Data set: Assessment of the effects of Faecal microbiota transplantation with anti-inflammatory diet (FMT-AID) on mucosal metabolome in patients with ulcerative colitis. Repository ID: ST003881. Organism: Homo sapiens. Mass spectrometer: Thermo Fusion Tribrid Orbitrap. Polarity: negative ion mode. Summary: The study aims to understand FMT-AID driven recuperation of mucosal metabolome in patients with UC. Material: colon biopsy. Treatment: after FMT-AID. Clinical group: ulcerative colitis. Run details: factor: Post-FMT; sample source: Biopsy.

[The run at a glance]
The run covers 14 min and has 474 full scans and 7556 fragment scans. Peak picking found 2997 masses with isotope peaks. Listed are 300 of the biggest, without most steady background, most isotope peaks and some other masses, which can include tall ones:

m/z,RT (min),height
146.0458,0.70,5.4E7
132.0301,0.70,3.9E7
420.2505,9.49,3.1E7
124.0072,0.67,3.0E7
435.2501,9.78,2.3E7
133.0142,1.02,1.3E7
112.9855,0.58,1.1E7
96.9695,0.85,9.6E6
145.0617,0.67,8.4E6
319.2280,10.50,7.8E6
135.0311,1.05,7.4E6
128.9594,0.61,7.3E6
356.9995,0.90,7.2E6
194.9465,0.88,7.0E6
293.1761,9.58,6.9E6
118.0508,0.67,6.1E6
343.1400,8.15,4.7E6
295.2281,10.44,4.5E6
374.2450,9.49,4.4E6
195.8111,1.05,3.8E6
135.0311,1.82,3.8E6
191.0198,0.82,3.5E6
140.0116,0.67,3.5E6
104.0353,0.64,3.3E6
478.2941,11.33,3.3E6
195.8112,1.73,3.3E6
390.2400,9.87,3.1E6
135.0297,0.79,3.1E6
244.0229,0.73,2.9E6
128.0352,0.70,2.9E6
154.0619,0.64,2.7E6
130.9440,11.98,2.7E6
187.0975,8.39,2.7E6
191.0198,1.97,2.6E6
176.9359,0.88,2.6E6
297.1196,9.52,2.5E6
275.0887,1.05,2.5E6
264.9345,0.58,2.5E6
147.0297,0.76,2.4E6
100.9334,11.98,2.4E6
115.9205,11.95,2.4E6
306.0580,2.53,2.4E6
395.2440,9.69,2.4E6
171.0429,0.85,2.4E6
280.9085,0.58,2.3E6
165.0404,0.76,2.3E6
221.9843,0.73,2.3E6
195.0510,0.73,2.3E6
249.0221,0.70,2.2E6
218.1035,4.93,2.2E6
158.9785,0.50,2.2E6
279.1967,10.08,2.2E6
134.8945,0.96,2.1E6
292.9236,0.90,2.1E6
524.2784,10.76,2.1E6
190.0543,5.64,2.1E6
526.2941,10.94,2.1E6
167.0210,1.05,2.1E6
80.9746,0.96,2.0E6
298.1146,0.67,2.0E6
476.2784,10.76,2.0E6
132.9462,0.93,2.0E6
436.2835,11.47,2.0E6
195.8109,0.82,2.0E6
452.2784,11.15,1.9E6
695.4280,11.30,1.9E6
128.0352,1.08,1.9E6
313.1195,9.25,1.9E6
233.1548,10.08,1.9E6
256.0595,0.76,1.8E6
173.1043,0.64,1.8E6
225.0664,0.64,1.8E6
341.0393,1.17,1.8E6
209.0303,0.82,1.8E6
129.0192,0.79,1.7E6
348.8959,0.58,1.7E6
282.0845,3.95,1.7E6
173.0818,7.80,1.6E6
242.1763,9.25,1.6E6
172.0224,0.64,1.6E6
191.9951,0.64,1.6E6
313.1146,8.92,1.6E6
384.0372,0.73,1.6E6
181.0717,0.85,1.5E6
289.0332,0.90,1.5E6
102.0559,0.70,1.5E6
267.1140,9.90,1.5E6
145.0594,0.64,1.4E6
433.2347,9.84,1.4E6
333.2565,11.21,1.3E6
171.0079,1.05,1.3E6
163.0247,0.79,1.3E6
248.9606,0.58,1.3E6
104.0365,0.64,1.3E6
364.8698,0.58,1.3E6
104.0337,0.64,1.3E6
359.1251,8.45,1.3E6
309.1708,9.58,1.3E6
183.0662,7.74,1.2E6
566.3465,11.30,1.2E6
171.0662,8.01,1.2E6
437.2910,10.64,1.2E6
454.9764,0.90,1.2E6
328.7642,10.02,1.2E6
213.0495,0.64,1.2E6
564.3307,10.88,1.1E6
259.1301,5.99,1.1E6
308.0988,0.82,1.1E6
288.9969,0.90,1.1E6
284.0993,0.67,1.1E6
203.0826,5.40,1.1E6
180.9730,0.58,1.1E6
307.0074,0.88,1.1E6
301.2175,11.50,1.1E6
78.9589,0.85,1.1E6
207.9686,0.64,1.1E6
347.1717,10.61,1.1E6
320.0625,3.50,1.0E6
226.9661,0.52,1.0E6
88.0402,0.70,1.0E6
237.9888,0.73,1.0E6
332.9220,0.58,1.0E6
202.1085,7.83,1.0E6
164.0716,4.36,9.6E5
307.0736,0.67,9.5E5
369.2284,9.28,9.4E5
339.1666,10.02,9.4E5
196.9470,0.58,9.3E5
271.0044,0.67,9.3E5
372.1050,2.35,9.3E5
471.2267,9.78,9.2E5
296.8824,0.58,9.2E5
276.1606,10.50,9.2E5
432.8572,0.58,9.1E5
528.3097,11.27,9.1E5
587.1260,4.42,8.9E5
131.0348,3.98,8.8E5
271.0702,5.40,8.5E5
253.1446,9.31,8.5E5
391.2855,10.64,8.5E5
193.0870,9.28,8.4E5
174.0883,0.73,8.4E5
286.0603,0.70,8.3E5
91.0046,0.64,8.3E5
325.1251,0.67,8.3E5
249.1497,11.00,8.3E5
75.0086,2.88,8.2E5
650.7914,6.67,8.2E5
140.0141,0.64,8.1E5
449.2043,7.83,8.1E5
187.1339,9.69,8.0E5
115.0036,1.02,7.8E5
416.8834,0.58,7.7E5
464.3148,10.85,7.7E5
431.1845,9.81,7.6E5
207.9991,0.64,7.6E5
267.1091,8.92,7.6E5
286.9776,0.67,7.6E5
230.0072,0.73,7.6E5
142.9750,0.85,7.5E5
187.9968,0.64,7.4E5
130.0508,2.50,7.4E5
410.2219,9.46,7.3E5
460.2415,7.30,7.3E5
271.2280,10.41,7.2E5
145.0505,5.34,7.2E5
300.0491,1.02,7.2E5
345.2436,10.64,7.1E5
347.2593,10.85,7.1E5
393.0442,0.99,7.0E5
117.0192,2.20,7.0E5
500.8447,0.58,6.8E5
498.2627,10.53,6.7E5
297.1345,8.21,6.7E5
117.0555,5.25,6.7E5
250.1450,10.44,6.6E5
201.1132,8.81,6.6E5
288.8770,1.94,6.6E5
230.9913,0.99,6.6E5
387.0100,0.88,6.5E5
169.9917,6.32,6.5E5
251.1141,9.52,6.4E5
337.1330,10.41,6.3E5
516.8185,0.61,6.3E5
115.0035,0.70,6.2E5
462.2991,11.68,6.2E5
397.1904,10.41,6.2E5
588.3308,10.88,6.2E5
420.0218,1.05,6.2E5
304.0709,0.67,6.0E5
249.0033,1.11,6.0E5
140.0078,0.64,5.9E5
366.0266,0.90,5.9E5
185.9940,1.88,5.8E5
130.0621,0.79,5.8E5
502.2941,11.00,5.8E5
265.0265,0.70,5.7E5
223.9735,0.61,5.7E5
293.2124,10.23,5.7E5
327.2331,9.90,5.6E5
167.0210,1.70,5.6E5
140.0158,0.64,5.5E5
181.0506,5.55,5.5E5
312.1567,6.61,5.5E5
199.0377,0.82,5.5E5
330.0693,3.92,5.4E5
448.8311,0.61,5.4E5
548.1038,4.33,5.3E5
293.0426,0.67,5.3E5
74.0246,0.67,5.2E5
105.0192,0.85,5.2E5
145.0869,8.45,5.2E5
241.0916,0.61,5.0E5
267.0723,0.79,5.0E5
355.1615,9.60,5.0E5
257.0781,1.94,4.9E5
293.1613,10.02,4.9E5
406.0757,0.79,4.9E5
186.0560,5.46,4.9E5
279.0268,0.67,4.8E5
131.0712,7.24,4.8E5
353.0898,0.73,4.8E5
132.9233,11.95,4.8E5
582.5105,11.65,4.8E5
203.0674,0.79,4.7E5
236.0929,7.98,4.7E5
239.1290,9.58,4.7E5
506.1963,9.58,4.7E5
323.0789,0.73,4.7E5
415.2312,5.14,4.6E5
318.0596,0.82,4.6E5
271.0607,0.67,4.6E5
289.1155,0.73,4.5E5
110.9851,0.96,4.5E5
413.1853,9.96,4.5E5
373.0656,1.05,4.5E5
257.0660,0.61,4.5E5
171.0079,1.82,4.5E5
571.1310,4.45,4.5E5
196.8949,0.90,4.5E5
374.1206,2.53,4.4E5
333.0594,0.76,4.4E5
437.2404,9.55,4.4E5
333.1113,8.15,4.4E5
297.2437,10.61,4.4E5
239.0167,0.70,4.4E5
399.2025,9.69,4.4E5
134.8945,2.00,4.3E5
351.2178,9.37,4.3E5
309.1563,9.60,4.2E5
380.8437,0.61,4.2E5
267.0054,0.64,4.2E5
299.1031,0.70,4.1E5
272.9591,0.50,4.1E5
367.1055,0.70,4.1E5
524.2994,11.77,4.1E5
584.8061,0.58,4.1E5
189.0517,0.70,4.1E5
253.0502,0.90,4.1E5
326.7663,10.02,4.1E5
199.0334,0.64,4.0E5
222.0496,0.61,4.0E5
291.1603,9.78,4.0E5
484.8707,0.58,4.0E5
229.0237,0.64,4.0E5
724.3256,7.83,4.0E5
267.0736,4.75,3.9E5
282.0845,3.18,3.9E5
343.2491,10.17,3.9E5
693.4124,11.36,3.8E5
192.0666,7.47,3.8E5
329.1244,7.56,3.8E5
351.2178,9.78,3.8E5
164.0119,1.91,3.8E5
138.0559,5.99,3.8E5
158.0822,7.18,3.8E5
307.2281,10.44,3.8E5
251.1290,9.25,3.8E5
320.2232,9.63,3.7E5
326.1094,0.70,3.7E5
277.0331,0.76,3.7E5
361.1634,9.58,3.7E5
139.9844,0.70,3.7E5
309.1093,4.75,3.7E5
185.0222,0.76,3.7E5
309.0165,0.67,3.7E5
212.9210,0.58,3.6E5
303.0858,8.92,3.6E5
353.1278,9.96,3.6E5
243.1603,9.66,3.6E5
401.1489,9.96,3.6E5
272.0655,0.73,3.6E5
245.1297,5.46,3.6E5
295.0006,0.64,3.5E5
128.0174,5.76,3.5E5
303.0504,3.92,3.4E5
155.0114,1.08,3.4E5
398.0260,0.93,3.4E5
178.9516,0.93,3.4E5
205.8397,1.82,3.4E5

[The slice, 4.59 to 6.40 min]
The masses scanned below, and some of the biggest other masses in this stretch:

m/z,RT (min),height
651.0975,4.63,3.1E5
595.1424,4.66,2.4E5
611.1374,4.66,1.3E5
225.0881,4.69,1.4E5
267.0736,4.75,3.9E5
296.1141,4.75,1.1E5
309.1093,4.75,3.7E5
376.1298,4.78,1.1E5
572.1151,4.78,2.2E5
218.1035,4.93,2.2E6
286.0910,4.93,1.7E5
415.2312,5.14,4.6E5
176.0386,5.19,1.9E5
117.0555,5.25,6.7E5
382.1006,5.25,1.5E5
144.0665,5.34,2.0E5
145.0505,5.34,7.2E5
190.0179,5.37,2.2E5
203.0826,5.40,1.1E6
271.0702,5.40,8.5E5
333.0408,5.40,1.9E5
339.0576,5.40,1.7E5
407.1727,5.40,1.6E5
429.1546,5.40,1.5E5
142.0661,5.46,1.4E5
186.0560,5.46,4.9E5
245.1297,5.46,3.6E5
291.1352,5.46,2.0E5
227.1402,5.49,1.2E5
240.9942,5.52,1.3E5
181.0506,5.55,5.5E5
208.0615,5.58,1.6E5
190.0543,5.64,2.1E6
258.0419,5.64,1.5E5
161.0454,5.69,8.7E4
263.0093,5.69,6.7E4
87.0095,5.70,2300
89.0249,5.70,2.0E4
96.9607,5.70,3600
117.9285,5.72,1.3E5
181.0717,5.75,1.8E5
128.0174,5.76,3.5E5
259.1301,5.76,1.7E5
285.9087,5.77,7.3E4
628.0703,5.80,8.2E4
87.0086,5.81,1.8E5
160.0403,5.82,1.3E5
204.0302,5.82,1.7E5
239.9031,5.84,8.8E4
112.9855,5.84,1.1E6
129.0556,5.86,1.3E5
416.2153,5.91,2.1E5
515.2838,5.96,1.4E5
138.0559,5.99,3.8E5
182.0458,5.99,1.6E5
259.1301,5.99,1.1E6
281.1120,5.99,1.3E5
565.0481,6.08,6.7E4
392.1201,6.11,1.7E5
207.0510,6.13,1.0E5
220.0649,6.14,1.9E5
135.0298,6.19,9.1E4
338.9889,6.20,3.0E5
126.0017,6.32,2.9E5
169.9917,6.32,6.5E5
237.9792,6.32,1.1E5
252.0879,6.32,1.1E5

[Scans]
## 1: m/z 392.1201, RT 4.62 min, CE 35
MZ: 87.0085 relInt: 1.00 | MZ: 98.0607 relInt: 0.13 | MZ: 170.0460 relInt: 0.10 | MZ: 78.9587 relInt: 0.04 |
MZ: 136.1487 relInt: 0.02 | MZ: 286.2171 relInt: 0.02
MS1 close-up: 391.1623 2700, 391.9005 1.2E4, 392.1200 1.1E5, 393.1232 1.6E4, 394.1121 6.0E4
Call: C15H22NO11-; most likely C15H23NO11 as [M-H]-. No structure assigned. Confidence 0.92. Class: Organooxygen compounds.
Possible structures for C15H23NO11 [M-H]- (probability):
- CC(=O)NC1C(O)CC(O)(C(=O)O)OC1C(O)C(COC(C)=O)OC(C)=O 18%
- CC(=O)NC1C(O)CC(O)(C(=O)O)OC1C(OC(C)=O)C(O)COC(C)=O 12%
- CC(=O)NC(C(O)CC(=O)C(=O)O)C(O)C(OC(C)=O)C(O)COC(C)=O 3%
- none of these 67%
Peak formulas, by exact mass:
- 87.0085 C3H3O3-
- 98.0607 C5H8NO-
- 170.0460 C7H8NO4-

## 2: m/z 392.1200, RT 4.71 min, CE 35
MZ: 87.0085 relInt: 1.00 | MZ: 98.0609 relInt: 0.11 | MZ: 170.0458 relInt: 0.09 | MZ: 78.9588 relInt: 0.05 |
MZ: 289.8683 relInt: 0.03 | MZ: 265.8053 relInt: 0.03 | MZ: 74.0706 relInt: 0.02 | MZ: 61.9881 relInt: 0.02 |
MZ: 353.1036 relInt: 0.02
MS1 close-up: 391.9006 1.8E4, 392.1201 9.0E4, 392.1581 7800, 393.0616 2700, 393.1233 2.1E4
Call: C15H22NO11-; most likely C15H23NO11 as [M-H]-. No structure assigned. Confidence 0.91.
Possible structures for C15H23NO11 [M-H]- (probability):
- CC(=O)NC1C(O)CC(O)(C(=O)O)OC1C(O)C(COC(C)=O)OC(C)=O 18%
- CC(=O)NC1C(O)CC(O)(C(=O)O)OC1C(OC(C)=O)C(O)COC(C)=O 12%
- CC(=O)NC(C(O)CC(=O)C(=O)O)C(O)C(OC(C)=O)C(O)COC(C)=O 3%
- none of these 67%
Peak formulas, by exact mass:
- 87.0085 C3H3O3-
- 98.0609 C5H8NO-
- 170.0458 C7H8NO4-

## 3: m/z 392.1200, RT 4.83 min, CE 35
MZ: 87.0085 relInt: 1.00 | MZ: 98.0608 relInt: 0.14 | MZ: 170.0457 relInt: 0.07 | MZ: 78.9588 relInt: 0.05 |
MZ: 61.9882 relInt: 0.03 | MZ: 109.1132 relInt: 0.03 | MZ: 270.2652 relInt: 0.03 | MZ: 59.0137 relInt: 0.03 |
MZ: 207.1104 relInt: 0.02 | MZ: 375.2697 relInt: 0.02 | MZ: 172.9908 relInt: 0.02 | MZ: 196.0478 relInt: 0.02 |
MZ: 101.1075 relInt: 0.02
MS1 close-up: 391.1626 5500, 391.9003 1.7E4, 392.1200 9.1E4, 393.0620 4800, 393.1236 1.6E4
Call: C15H22NO11-; most likely C15H23NO11 as [M-H]-. No structure assigned. Confidence 0.91.
Possible structures for C15H23NO11 [M-H]- (probability):
- CC(=O)NC1C(O)CC(O)(C(=O)O)OC1C(O)C(COC(C)=O)OC(C)=O 18%
- CC(=O)NC1C(O)CC(O)(C(=O)O)OC1C(OC(C)=O)C(O)COC(C)=O 12%
- CC(=O)NC(C(O)CC(=O)C(=O)O)C(O)C(OC(C)=O)C(O)COC(C)=O 3%
- none of these 67%
Peak formulas, by exact mass:
- 87.0085 C3H3O3-
- 98.0608 C5H8NO-
- 170.0457 C7H8NO4-

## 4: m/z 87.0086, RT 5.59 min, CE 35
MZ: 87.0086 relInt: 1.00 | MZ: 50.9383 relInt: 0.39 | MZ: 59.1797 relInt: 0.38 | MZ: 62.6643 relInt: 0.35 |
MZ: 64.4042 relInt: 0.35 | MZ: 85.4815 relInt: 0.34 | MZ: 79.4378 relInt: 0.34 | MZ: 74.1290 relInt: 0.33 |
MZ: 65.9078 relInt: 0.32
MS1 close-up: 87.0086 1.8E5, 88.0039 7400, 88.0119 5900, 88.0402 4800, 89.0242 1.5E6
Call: Composition C3H3O3-; not identified further. May be an in-source fragment. Some main peaks are unassigned, so the spectrum may be mixed.

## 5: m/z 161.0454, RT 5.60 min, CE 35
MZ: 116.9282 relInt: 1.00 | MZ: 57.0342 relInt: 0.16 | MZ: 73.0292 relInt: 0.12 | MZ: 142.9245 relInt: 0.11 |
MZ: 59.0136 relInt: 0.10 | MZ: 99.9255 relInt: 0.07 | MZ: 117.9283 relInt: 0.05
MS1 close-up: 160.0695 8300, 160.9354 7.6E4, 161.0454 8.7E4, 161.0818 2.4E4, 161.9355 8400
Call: Reads as inorganic or metal-containing ion. Confidence 0.80. The spectrum may be mixed.

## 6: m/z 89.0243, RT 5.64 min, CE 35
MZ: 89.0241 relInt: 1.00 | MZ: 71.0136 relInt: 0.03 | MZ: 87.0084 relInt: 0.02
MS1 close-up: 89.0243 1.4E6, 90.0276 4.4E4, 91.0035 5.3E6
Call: C3H5O3-; most likely C3H6O3 as [M-H]-. No structure assigned. Confidence 0.97.
Possible structures for C3H6O3 [M-H]- (probability):
- Lactic acid, CC(O)C(=O)O 49%
- Dihydroxyacetone, O=C(CO)CO 8%
- none of these 43%
Peak formulas, by exact mass:
- 71.0136 C3H3O2-
- 89.0241 C3H5O3- precursor

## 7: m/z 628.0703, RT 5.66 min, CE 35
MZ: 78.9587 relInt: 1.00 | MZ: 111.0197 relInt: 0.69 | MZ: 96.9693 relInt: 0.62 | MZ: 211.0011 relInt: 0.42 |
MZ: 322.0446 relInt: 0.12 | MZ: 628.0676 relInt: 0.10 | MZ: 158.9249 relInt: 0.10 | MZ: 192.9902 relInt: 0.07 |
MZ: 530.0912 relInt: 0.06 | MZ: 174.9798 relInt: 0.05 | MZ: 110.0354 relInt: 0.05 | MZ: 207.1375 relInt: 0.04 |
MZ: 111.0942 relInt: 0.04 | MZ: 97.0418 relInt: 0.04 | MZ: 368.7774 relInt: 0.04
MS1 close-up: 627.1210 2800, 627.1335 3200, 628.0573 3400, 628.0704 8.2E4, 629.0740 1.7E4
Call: C18H24N5O16P2-; most likely C18H25N5O16P2 as [M-H]-. No structure assigned. Confidence 0.99. Class: Pyrimidine nucleotides.
Possible structures for C18H25N5O16P2 [M-H]- (probability):
- Nc1ccn(C2OC(COP(=O)(O)O)C(OP(=O)(O)OCC3OC(n4ccc(=O)[nH]c4=O)C(O)C3O)C2O)c(=O)n1 27%
- Nc1ccn(C2OC(COP(=O)(O)OC3C(COP(=O)(O)O)OC(n4ccc(=O)[nH]c4=O)C3O)C(O)C2O)c(=O)n1 19%
- none of these 54%
Peak formulas, by exact mass:
- 78.9587 O3P-
- 96.9693 H2O4P-
- 110.0354 C4H4N3O-
- 111.0197 C4H3N2O2-
- 174.9798 C5H4O5P-
- 192.9902 C5H6O6P-
- 211.0011 C5H8O7P-
- 530.0912 C18H21N5O12P-
- 628.0676 C18H24N5O16P2- precursor

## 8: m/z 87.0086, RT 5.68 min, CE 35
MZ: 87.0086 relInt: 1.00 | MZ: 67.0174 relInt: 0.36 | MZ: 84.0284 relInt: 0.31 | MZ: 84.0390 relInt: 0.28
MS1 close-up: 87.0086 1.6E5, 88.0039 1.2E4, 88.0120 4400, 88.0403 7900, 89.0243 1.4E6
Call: Composition C3H3O3-; not identified further. May be an in-source fragment.

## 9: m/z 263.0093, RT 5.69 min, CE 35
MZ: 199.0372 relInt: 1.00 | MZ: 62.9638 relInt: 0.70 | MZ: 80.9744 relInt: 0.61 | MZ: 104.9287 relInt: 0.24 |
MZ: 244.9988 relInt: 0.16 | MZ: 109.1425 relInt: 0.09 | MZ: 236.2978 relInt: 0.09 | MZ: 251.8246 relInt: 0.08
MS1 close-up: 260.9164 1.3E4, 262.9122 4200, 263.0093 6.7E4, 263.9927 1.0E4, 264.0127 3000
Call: Tentative composition C5H13O8P2-. Confidence 0.89.
Peak formulas, by exact mass:
- 80.9744 H2O3P-
- 244.9988 C5H11O7P2-

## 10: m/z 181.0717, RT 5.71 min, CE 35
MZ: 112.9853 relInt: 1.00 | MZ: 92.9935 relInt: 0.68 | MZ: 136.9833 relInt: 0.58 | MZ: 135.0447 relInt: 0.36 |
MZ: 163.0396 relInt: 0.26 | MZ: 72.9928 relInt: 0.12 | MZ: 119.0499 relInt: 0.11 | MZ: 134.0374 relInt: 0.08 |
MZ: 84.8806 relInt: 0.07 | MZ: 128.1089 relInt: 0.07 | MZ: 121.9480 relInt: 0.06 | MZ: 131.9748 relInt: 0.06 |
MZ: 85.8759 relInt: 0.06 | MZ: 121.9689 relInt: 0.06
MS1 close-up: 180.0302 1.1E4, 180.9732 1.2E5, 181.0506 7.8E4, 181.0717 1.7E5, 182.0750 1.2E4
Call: Tentative composition C6H13O6-. Some main peaks are unassigned, so the spectrum may be mixed. The spectrum may be mixed.

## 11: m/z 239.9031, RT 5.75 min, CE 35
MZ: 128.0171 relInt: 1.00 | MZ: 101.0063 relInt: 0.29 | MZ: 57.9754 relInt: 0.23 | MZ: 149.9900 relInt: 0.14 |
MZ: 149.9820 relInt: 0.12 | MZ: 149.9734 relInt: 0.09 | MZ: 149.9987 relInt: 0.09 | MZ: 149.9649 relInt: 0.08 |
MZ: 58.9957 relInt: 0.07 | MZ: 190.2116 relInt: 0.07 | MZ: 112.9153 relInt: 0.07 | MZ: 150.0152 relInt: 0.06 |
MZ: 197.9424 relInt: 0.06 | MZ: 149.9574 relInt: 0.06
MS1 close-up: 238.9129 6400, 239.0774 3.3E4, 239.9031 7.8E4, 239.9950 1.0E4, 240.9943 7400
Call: Reads as inorganic or metal-containing ion. This scan alone may not settle the call. Confidence 0.78.

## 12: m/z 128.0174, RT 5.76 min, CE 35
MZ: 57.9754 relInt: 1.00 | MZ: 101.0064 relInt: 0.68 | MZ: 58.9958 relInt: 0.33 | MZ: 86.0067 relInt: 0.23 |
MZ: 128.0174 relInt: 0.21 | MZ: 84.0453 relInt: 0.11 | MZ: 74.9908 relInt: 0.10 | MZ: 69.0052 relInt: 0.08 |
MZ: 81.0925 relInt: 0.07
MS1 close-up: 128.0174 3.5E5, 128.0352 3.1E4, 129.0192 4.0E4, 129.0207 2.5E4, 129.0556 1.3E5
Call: Composition C5H6NOS-; not identified further. Confidence 1.00.
Peak formulas, by exact mass:
- 57.9754 CNS-
- 58.9958 C2H3S-
- 74.9908 C2H3OS-
- 84.0453 C4H6NO-
- 86.0067 C3H4NS-
- 101.0064 C4H5OS-
- 128.0174 C5H6NOS- precursor

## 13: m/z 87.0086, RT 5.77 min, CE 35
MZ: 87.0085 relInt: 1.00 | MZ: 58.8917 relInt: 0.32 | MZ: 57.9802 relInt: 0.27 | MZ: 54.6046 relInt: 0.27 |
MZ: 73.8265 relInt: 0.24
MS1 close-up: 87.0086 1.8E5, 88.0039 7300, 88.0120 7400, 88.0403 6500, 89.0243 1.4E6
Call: Composition C3H3O3-; not identified further. May be an in-source fragment. Some main peaks are unassigned, so the spectrum may be mixed.

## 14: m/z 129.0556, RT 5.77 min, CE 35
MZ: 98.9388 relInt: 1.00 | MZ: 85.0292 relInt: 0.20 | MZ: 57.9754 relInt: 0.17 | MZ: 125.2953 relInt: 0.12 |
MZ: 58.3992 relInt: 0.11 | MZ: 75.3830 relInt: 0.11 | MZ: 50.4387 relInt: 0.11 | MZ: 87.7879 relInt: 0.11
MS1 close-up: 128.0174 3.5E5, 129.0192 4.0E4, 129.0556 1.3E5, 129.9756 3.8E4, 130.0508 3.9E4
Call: Composition C6H9O3-; not identified further. This scan alone may not settle the call. Some main peaks are unassigned, so the spectrum may be mixed.

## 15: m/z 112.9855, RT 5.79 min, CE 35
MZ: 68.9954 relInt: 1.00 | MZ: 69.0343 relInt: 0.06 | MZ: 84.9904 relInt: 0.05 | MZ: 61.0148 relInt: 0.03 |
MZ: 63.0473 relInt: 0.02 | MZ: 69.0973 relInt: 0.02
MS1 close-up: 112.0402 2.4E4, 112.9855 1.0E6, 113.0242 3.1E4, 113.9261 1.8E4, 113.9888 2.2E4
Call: [M-H]- of C2HF3O2, probably Trifluoroacetic acid, O=C(O)C(F)(F)F. Confidence 0.81.
Possible structures for C2HF3O2 [M-H]- (probability):
- Trifluoroacetic acid, O=C(O)C(F)(F)F 81%
- none of these 19%
Peak formulas, by exact mass:
- 68.9954 CF3-
- 84.9904 CF3O-

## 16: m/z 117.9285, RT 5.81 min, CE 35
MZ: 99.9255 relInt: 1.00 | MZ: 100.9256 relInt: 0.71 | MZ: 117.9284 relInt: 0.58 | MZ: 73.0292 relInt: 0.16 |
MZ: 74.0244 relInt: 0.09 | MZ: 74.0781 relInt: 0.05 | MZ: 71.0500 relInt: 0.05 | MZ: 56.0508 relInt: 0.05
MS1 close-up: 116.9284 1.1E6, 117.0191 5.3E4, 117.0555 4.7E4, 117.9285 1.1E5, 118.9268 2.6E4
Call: Reads as inorganic or metal-containing ion. Confidence 0.80.

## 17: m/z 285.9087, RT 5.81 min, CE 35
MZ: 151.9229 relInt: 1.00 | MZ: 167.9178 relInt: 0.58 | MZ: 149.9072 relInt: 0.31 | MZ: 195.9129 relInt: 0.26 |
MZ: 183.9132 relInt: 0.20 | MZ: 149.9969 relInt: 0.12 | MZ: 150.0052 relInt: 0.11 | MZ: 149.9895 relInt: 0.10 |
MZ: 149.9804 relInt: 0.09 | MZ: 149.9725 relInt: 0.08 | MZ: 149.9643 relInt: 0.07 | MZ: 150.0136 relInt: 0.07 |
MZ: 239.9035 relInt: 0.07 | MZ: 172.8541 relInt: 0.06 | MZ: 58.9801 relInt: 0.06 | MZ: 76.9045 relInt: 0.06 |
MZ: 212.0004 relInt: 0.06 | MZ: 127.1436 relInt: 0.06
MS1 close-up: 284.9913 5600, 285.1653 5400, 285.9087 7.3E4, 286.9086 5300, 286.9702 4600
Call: Reads as inorganic or metal-containing ion. Confidence 0.80.

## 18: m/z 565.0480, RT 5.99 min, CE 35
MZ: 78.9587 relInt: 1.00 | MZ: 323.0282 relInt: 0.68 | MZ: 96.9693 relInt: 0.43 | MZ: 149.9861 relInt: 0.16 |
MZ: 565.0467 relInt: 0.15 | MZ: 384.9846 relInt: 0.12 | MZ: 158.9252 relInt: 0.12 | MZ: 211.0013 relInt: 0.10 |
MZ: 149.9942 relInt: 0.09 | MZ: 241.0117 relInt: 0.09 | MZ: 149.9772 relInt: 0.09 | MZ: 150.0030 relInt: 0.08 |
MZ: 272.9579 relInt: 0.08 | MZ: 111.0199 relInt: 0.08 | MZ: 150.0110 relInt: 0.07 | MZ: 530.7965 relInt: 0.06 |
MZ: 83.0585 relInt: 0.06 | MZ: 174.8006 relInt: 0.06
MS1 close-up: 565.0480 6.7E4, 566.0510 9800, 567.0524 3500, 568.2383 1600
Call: C15H23N2O17P2-; most likely C15H24N2O17P2 as [M-H]-. No structure assigned. Confidence 0.94.
Peak formulas, by exact mass:
- 78.9587 O3P-
- 96.9693 H2O4P-
- 111.0199 C4H3N2O2-
- 211.0013 C5H8O7P-
- 241.0117 C6H10O8P-
- 323.0282 C9H12N2O9P-
- 384.9846 C9H11N2O11P2-
- 565.0467 C15H23N2O17P2- precursor

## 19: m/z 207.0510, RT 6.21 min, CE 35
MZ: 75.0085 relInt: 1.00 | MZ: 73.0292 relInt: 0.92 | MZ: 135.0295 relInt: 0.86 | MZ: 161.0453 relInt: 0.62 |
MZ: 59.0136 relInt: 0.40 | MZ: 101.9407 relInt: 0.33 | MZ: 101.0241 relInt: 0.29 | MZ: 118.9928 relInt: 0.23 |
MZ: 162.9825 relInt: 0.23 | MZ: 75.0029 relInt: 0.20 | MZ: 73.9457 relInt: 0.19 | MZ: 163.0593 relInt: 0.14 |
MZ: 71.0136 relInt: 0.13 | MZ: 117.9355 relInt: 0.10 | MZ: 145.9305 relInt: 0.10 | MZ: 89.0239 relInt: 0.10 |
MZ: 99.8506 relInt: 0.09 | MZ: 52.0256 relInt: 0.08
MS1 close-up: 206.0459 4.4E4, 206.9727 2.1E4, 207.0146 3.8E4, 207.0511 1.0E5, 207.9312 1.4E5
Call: Composition C7H11O7-; not identified further. Confidence 0.99.
Peak formulas, by exact mass:
- 59.0136 C2H3O2-
- 71.0136 C3H3O2-
- 73.0292 C3H5O2-
- 75.0085 C2H3O3-
- 89.0239 C3H5O3-
- 101.0241 C4H5O3-
- 135.0295 C4H7O5-
- 161.0453 C6H9O5-

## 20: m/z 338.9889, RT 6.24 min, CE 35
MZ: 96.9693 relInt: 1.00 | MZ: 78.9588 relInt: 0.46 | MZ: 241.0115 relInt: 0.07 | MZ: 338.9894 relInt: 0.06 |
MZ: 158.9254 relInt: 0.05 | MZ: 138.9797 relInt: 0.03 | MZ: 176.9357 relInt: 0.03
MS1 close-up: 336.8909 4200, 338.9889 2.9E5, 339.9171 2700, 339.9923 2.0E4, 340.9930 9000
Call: C6H13O12P2-; most likely C6H14O12P2 as [M-H]-. No structure assigned. Confidence 0.99. Class: Organooxygen compounds.
Peak formulas, by exact mass:
- 78.9588 O3P-
- 96.9693 H2O4P-
- 241.0115 C6H10O8P-
- 338.9894 C6H13O12P2- precursor

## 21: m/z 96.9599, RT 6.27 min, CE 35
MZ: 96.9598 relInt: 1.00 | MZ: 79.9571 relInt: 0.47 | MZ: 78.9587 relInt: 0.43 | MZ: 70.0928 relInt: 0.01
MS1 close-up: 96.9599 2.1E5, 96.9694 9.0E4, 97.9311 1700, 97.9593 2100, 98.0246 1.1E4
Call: Composition HO4S-; not identified further. May be an in-source fragment. Confidence 0.95.

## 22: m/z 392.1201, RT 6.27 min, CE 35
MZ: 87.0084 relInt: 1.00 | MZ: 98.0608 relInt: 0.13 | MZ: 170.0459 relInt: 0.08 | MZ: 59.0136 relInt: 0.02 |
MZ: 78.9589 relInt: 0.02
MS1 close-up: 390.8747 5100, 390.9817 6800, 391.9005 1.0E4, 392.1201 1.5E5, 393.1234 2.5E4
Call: C15H22NO11-; most likely C15H23NO11 as [M-H]-. No structure assigned. Confidence 0.91.
Possible structures for C15H23NO11 [M-H]- (probability):
- CC(=O)NC1C(O)CC(O)(C(=O)O)OC1C(O)C(COC(C)=O)OC(C)=O 18%
- CC(=O)NC1C(O)CC(O)(C(=O)O)OC1C(OC(C)=O)C(O)COC(C)=O 12%
- CC(=O)NC(C(O)CC(=O)C(=O)O)C(O)C(OC(C)=O)C(O)COC(C)=O 3%
- none of these 67%
Peak formulas, by exact mass:
- 87.0084 C3H3O3-
- 98.0608 C5H8NO-
- 170.0459 C7H8NO4-

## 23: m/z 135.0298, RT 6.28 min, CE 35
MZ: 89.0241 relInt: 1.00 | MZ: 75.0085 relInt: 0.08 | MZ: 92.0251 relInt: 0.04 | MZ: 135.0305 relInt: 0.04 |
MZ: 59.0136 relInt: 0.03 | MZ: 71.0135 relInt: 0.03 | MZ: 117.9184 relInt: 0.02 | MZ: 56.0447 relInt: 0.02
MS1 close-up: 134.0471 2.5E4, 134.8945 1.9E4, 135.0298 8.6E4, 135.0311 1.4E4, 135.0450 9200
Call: Composition C4H7O5-; not identified further. Confidence 1.00.
Peak formulas, by exact mass:
- 75.0085 C2H3O3-
- 89.0241 C3H5O3-
- 135.0305 C4H7O5- precursor

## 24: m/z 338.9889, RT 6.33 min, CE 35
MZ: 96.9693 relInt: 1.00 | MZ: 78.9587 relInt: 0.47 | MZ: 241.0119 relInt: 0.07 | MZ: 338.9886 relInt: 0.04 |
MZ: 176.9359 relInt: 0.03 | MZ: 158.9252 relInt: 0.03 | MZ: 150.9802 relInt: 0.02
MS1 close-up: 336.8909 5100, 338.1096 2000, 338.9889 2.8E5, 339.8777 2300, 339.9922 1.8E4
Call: C6H13O12P2-; most likely C6H14O12P2 as [M-H]-. No structure assigned. Confidence 0.99.
Peak formulas, by exact mass:
- 78.9587 O3P-
- 96.9693 H2O4P-
- 241.0119 C6H10O8P-
- 338.9886 C6H13O12P2- precursor

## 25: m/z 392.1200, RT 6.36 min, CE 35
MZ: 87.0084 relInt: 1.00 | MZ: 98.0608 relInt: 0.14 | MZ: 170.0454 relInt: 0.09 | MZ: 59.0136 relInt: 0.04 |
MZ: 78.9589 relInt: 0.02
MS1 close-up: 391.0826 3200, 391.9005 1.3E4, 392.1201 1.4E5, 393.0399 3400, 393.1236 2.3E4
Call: C15H22NO11-; most likely C15H23NO11 as [M-H]-. No structure assigned. Confidence 0.92.
Possible structures for C15H23NO11 [M-H]- (probability):
- CC(=O)NC1C(O)CC(O)(C(=O)O)OC1C(O)C(COC(C)=O)OC(C)=O 18%
- CC(=O)NC1C(O)CC(O)(C(=O)O)OC1C(OC(C)=O)C(O)COC(C)=O 12%
- CC(=O)NC(C(O)CC(=O)C(=O)O)C(O)C(OC(C)=O)C(O)COC(C)=O 3%
- none of these 67%
Peak formulas, by exact mass:
- 59.0136 C2H3O2-
- 87.0084 C3H3O3-
- 98.0608 C5H8NO-
- 170.0454 C7H8NO4-

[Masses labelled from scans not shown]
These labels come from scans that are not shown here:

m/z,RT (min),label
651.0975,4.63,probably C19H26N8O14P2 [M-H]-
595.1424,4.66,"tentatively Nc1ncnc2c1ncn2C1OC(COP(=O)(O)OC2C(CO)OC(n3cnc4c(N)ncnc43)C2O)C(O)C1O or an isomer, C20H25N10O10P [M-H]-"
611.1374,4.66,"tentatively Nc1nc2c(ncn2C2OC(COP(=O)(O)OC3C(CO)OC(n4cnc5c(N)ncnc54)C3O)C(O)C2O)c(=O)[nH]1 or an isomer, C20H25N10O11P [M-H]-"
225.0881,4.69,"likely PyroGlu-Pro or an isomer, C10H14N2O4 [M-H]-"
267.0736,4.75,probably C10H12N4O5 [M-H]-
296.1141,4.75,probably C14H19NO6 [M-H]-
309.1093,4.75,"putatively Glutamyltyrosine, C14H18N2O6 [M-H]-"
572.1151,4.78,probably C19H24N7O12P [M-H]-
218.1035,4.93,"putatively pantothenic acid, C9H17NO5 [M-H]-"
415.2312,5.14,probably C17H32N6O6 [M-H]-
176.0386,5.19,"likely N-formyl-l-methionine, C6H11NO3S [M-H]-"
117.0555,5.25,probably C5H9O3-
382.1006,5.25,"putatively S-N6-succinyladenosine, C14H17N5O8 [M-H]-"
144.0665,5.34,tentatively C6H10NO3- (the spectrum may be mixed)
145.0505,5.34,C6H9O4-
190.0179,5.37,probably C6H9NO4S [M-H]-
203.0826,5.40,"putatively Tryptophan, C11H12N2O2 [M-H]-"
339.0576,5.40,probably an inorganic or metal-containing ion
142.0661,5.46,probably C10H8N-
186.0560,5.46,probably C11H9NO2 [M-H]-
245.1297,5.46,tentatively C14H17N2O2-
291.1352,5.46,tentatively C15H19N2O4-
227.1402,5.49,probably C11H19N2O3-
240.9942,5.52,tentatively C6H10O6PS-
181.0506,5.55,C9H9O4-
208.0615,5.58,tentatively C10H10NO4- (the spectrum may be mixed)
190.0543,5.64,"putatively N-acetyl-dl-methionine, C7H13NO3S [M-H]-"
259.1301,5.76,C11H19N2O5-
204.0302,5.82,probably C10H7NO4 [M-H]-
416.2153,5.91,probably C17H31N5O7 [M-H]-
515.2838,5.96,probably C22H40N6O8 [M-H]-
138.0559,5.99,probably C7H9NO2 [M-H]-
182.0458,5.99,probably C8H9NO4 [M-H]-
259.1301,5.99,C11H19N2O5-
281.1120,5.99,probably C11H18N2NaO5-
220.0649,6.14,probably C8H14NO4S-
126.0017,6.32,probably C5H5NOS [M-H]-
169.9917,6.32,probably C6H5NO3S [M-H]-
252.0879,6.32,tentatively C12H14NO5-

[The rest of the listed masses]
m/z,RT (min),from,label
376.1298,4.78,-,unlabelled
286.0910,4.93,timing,probably [M-H+HCOONa]- of the molecule that gives 218.1035 (putatively pantothenic acid)
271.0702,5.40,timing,probably [M-H+HCOONa]- of the molecule that gives 203.0826 (putatively Tryptophan)
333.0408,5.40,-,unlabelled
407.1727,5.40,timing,probably [2M-H]- of the molecule that gives 203.0826 (putatively Tryptophan)
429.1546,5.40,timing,probably [2M+Na-2H]- of the molecule that gives 203.0826 (putatively Tryptophan)
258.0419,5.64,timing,probably [M-H+HCOONa]- of the molecule that gives 190.0543 (putatively N-acetyl-dl-methionine)
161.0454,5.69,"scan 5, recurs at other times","probably an inorganic or metal-containing ion (perhaps background, or a peak's tail)"
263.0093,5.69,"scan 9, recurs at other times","tentatively C5H13O8P2- (perhaps background, or a peak's tail)"
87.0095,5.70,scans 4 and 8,probably C3H3O3- (the spectrum may be mixed)
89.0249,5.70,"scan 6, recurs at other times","probably C3H6O3 [M-H]- (perhaps background, or a peak's tail)"
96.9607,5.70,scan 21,probably HO4S-
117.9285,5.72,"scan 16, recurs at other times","probably an inorganic or metal-containing ion (perhaps background, or a peak's tail)"
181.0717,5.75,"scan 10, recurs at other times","tentatively C6H13O6- (the spectrum may be mixed) (perhaps background, or a peak's tail)"
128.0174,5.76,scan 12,C5H6NOS-
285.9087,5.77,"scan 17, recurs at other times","probably an inorganic or metal-containing ion (perhaps background, or a peak's tail)"
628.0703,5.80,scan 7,probably C18H25N5O16P2 [M-H]-
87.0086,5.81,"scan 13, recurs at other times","probably C3H3O3- (the spectrum may be mixed) (perhaps background, or a peak's tail)"
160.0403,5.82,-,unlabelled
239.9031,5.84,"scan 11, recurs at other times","probably an inorganic or metal-containing ion (perhaps background, or a peak's tail)"
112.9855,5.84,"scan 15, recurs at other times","likely Trifluoroacetic acid, C2HF3O2 [M-H]-, usually a lab contaminant (perhaps background, or a peak's tail)"
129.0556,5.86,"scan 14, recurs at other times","probably C6H9O3- (the spectrum may be mixed) (perhaps background, or a peak's tail)"
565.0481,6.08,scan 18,probably C15H24N2O17P2 [M-H]-
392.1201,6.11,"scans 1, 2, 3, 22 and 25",probably C15H23NO11 [M-H]-
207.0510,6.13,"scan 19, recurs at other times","C7H11O7- (perhaps background, or a peak's tail)"
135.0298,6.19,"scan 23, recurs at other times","C4H7O5- (perhaps background, or a peak's tail)"
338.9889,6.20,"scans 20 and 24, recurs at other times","probably C6H14O12P2 [M-H]- (perhaps background, or a peak's tail)"
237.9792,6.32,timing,probably [M-H+HCOONa]- of the molecule that gives 169.9917 (C6H5NO3S)

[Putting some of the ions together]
- At 4.93 min, 2 masses probably come from one molecule, putatively pantothenic acid (C9H17NO5): 218.1035 [M-H]- and 286.0910 [M-H+HCOONa]-.
- At 5.40 min, 4 masses probably come from one molecule, putatively Tryptophan (C11H12N2O2): 203.0826 [M-H]-, 271.0702 [M-H+HCOONa]-, 407.1727 [2M-H]- and 429.1546 [2M+Na-2H]-.
- At 5.64 min, 2 masses probably come from one molecule, putatively N-acetyl-dl-methionine (C7H13NO3S): 190.0543 [M-H]- and 258.0419 [M-H+HCOONa]-.
- At 6.32 min, 2 masses probably come from one molecule, C6H5NO3S: 169.9917 [M-H]- and 237.9792 [M-H+HCOONa]-.